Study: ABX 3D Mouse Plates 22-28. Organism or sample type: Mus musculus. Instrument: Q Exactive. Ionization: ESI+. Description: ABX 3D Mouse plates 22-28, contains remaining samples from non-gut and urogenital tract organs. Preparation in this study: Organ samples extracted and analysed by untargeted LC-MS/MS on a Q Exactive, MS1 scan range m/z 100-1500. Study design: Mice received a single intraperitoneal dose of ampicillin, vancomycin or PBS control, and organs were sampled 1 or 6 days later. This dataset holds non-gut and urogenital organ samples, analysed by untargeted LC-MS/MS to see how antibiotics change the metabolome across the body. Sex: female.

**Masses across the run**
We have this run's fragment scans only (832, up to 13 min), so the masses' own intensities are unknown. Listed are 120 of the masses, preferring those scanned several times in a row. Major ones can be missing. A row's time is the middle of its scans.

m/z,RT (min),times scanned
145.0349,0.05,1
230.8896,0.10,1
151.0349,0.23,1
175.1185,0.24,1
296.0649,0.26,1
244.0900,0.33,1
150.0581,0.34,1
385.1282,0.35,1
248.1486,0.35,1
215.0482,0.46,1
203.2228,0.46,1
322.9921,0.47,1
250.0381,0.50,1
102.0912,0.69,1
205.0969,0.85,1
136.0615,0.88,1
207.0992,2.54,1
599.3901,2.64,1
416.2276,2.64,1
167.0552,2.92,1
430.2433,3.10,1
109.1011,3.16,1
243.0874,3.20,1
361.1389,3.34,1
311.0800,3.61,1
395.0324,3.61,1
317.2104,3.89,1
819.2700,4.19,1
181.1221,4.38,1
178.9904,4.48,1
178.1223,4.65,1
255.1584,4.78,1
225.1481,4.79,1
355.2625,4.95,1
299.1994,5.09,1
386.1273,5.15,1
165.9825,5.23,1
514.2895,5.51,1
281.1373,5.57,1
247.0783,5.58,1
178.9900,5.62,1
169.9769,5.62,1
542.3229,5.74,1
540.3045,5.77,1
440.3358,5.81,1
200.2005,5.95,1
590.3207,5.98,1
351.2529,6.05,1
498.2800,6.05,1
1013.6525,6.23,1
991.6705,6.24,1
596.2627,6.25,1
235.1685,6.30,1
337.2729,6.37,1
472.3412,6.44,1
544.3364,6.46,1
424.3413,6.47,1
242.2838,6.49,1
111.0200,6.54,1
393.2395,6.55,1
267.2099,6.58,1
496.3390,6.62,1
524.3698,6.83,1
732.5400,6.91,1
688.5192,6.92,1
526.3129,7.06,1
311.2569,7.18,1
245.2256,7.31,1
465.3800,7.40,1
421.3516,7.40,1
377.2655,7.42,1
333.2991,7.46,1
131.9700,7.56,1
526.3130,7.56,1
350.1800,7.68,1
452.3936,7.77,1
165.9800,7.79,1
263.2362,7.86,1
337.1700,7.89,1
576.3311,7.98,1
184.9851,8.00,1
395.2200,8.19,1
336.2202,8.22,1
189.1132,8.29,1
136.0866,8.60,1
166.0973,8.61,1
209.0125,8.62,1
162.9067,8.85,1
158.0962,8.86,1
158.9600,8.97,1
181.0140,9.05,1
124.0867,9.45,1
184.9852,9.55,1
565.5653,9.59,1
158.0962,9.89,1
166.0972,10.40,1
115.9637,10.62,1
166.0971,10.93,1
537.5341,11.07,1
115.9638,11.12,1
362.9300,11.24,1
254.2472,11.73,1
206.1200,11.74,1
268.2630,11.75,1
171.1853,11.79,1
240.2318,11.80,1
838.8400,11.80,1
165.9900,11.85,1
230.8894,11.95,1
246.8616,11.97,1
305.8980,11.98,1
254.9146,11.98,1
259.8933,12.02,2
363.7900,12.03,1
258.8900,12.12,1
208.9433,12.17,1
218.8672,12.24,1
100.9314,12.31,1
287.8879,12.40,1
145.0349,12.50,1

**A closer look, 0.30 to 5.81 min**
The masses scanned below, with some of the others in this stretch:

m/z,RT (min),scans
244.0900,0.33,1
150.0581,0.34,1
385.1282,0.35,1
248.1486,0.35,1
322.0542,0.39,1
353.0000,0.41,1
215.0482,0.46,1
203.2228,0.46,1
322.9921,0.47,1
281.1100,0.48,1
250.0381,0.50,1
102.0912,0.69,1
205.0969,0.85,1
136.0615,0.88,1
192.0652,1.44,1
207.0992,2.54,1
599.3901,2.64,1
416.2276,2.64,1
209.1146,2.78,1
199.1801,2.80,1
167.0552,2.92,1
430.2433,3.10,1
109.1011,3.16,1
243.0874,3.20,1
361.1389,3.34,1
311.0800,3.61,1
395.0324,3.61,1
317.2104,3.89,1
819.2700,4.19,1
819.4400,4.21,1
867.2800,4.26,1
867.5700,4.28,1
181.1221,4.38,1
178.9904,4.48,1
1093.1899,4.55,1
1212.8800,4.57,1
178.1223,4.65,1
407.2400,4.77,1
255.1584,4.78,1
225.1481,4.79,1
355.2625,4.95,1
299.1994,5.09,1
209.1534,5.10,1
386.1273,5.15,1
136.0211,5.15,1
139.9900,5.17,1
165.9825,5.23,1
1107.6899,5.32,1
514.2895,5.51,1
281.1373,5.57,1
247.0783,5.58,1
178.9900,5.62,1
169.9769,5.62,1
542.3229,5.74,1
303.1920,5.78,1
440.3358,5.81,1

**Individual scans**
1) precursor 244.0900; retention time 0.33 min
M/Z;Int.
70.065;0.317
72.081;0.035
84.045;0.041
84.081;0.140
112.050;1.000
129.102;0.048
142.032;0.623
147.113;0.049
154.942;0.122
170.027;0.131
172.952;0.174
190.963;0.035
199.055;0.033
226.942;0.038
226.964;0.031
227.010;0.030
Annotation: Unassigned.

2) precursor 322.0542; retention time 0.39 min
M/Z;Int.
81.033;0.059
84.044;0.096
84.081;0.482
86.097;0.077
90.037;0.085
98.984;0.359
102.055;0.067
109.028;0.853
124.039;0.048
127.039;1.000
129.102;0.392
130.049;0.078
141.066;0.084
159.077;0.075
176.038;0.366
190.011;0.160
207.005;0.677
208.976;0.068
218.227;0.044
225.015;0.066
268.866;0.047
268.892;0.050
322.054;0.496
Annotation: Tentative formulas, best first: C8H13N5O7P+ 0.31. Losses from the precursor: C5H8O4 to 190.011. By mass alone: 159.077 C6H11N2O3+, 141.066 C6H9N2O2+, 130.049 C5H8NO3+, 127.039 C6H7O3+, 109.028 C6H5O2+, 102.055 C4H8NO2+, 86.097 C5H12N+, 84.081 C5H10N+, 84.044 C4H6NO+, 81.033 C5H5O+.

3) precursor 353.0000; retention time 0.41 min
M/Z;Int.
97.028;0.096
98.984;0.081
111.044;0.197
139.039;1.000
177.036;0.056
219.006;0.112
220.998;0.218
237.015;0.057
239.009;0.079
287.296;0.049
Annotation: By mass alone: 139.039 C7H7O3+, 111.044 C6H7O2+, 97.028 C5H5O2+.

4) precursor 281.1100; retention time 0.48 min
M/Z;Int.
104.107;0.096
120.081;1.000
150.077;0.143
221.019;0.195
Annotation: Tentative formulas, best first: C17H17N2S+ 0.18. By mass alone: 150.077 C6H8N5+, 120.081 C8H10N+, 104.107 C5H14NO+.

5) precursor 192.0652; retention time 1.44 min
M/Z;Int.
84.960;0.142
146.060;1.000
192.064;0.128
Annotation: Likely 5-hydroxyindole-3-acetic acid, O=C(O)Cc1c[nH]c2ccc(O)cc12 (C10H9NO3, [M+H]+). Class: Indoles and derivatives.
Annotated peaks:
- 146.060 C9H8NO+ (loss of CH2O2)
- 192.064 precursor
Chance of each structure for C10H9NO3 [M+H]+:
- 0.74 5-hydroxyindole-3-acetic acid, O=C(O)Cc1c[nH]c2ccc(O)cc12
- 0.26 something else

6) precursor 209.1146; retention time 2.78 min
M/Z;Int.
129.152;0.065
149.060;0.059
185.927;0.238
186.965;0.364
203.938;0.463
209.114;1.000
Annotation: Ion formula probably C10H18NaO3+. This spectrum alone may not be enough to confirm it.

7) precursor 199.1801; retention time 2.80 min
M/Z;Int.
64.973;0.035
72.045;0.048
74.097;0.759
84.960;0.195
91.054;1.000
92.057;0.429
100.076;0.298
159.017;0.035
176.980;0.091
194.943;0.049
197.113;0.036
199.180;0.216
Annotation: Ion C11H23N2O+, likely [M+H]+ of C11H22N2O; structure open. Class: Organic carbonic acids and derivatives.
Annotated peaks:
- 72.045 C3H6NO+ (loss of C8H17N)
- 74.097 C4H12N+ (loss of C7H11NO)
- 91.054 C7H7+
- 100.076 C5H10NO+ (loss of C6H13N)
- 199.180 precursor
Chance of each structure for C11H22N2O [M+H]+:
- 0.20 3-cyclohexyl-1,1-diethylurea, CCN(CC)C(=O)NC1CCCCC1
- 0.80 something else

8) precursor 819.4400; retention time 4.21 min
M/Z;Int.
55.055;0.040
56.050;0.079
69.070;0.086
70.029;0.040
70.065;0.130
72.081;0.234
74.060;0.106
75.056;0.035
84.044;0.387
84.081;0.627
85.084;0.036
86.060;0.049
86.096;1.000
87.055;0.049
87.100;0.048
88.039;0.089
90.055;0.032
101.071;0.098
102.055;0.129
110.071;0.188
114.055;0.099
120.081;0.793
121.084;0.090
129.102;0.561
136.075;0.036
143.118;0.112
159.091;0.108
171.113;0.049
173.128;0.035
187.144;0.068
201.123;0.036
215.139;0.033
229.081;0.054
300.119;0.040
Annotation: By mass alone: 159.091 C10H11N2+, 143.118 C7H15N2O+, 129.102 C6H13N2O+, 120.081 C8H10N+, 114.055 C5H8NO2+, 110.071 C5H8N3+, 102.055 C4H8NO2+, 101.071 C4H9N2O+, 88.039 C3H6NO2+, 86.096 C5H12N+, 84.081 C5H10N+, 84.044 C4H6NO+, 74.060 C3H8NO+, 72.081 C4H10N+, 70.065 C4H8N+, 69.070 C5H9+, 56.050 C3H6N+.

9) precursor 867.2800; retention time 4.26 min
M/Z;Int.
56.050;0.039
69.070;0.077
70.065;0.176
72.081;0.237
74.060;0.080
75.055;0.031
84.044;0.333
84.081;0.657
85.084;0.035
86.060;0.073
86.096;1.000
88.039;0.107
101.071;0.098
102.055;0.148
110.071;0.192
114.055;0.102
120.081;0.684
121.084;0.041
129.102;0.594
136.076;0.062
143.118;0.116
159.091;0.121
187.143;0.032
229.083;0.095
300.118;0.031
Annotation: By mass alone: 159.091 C10H11N2+, 143.118 C7H15N2O+, 136.076 C8H10NO+, 129.102 C6H13N2O+, 120.081 C8H10N+, 114.055 C5H8NO2+, 110.071 C5H8N3+, 102.055 C4H8NO2+, 101.071 C4H9N2O+, 88.039 C3H6NO2+, 86.096 C5H12N+, 86.060 C4H8NO+, 84.081 C5H10N+, 84.044 C4H6NO+, 74.060 C3H8NO+, 72.081 C4H10N+, 70.065 C4H8N+, 69.070 C5H9+.

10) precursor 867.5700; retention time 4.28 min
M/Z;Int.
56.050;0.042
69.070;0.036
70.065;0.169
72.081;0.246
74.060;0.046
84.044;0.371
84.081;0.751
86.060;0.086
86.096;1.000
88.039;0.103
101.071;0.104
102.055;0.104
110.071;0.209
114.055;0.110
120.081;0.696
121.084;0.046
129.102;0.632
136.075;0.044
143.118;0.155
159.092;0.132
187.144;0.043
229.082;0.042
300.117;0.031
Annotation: By mass alone: 159.092 C10H11N2+, 143.118 C7H15N2O+, 129.102 C6H13N2O+, 120.081 C8H10N+, 114.055 C5H8NO2+, 110.071 C5H8N3+, 102.055 C4H8NO2+, 101.071 C4H9N2O+, 88.039 C3H6NO2+, 86.096 C5H12N+, 86.060 C4H8NO+, 84.081 C5H10N+, 84.044 C4H6NO+, 72.081 C4H10N+, 70.065 C4H8N+.

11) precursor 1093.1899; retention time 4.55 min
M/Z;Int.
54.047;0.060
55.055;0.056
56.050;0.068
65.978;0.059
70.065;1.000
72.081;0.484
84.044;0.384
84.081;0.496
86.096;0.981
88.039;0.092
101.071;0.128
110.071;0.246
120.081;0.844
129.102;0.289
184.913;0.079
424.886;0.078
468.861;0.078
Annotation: By mass alone: 129.102 C6H13N2O+, 120.081 C8H10N+, 110.071 C5H8N3+, 101.071 C4H9N2O+, 88.039 C3H6NO2+, 86.096 C5H12N+, 84.081 C5H10N+, 84.044 C4H6NO+, 72.081 C4H10N+, 70.065 C4H8N+, 56.050 C3H6N+.

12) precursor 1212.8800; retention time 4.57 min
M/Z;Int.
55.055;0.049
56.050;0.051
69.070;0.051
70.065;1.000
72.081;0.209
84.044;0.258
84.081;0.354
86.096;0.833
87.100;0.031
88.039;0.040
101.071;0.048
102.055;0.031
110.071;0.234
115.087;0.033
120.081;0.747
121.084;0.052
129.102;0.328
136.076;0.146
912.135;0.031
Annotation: By mass alone: 136.076 C8H10NO+, 129.102 C6H13N2O+, 120.081 C8H10N+, 110.071 C5H8N3+, 86.096 C5H12N+, 84.081 C5H10N+, 84.044 C4H6NO+, 72.081 C4H10N+, 70.065 C4H8N+, 69.070 C5H9+, 56.050 C3H6N+.

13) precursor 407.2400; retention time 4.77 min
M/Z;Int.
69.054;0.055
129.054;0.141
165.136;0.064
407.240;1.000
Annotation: Ion formula probably C21H36NaO6+. A better scan would help confirm this.
Annotated peaks:
- 129.054 C6H9O3+
- 407.240 precursor

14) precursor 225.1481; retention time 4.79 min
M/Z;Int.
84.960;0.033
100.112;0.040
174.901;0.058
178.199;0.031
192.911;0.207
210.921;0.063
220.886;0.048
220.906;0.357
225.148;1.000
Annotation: Likely inorganic or metal-containing ion.

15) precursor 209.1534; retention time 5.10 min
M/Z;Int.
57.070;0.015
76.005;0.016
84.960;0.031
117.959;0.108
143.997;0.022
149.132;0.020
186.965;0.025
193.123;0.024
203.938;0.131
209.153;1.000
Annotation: Likely inorganic or metal-containing ion.

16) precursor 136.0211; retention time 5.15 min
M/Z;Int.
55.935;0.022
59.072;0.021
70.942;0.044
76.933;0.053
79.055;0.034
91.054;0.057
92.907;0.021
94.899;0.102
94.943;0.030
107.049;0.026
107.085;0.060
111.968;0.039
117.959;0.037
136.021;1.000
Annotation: Likely inorganic or metal-containing ion.

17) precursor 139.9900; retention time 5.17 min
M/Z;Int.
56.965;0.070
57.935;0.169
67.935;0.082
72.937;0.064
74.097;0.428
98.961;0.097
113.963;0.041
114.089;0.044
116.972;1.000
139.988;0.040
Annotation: Likely inorganic or metal-containing ion.

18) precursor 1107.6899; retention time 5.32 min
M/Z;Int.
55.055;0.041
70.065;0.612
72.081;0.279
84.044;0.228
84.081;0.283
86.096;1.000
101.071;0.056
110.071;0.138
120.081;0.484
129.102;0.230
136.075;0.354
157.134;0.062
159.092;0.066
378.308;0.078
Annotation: By mass alone: 159.092 C10H11N2+, 157.134 C8H17N2O+, 136.075 C8H10NO+, 129.102 C6H13N2O+, 120.081 C8H10N+, 110.071 C5H8N3+, 101.071 C4H9N2O+, 86.096 C5H12N+, 84.081 C5H10N+, 84.044 C4H6NO+, 72.081 C4H10N+, 70.065 C4H8N+.

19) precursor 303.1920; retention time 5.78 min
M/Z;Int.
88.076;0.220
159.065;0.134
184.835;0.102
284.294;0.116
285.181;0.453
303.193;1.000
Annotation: Ion formula probably C17H28NaO3+. A better scan would help confirm this.

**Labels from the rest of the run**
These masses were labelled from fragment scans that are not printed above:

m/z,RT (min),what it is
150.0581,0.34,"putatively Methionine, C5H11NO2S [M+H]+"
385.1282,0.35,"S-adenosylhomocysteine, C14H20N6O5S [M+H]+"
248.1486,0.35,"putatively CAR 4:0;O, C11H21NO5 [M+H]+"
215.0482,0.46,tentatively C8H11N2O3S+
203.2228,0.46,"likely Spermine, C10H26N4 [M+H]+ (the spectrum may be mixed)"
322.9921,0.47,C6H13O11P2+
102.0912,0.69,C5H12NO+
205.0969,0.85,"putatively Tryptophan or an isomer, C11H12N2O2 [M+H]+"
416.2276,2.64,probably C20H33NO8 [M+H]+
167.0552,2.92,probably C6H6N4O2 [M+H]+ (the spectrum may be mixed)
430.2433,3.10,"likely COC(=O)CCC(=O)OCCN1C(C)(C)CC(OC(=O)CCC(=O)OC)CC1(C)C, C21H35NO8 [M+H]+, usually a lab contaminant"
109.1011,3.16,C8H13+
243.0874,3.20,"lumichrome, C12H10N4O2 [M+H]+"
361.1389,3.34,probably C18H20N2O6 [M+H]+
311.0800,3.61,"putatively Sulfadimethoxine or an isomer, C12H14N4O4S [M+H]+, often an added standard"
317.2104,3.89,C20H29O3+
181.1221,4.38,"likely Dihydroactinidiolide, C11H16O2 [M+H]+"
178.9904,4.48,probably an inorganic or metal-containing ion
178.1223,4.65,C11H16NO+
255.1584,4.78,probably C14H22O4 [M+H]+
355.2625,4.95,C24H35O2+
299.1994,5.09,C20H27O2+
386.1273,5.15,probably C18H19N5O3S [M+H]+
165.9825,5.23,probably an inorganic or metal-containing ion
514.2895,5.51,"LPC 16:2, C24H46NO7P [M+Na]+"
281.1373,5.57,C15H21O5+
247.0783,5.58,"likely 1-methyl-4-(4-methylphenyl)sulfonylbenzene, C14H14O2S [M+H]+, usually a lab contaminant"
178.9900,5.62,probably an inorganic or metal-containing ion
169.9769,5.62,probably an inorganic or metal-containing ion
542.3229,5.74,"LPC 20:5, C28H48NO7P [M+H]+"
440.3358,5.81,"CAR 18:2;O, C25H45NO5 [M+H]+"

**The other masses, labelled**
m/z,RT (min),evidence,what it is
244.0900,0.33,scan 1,unassigned
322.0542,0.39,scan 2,unassigned
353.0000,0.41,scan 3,unassigned
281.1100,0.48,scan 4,unassigned
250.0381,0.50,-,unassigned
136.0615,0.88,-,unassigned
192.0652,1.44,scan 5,"likely 5-hydroxyindole-3-acetic acid, C10H9NO3 [M+H]+"
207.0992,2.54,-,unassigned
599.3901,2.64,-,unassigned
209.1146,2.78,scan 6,tentatively C10H18NaO3+
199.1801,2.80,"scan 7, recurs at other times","probably C11H22N2O [M+H]+ (perhaps background, or a peak's tail)"
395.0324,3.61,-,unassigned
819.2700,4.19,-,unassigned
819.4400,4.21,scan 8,unassigned
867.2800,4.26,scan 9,unassigned
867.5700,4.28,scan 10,unassigned
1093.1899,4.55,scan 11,unassigned
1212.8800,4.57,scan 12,unassigned
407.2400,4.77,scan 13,tentatively C21H36NaO6+
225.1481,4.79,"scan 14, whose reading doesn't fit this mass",unassigned
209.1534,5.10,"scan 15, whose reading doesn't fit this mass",unassigned
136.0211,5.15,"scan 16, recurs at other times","probably an inorganic or metal-containing ion (perhaps background, or a peak's tail)"
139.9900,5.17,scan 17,probably an inorganic or metal-containing ion
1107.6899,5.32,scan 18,unassigned
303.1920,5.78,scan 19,tentatively C17H28NaO3+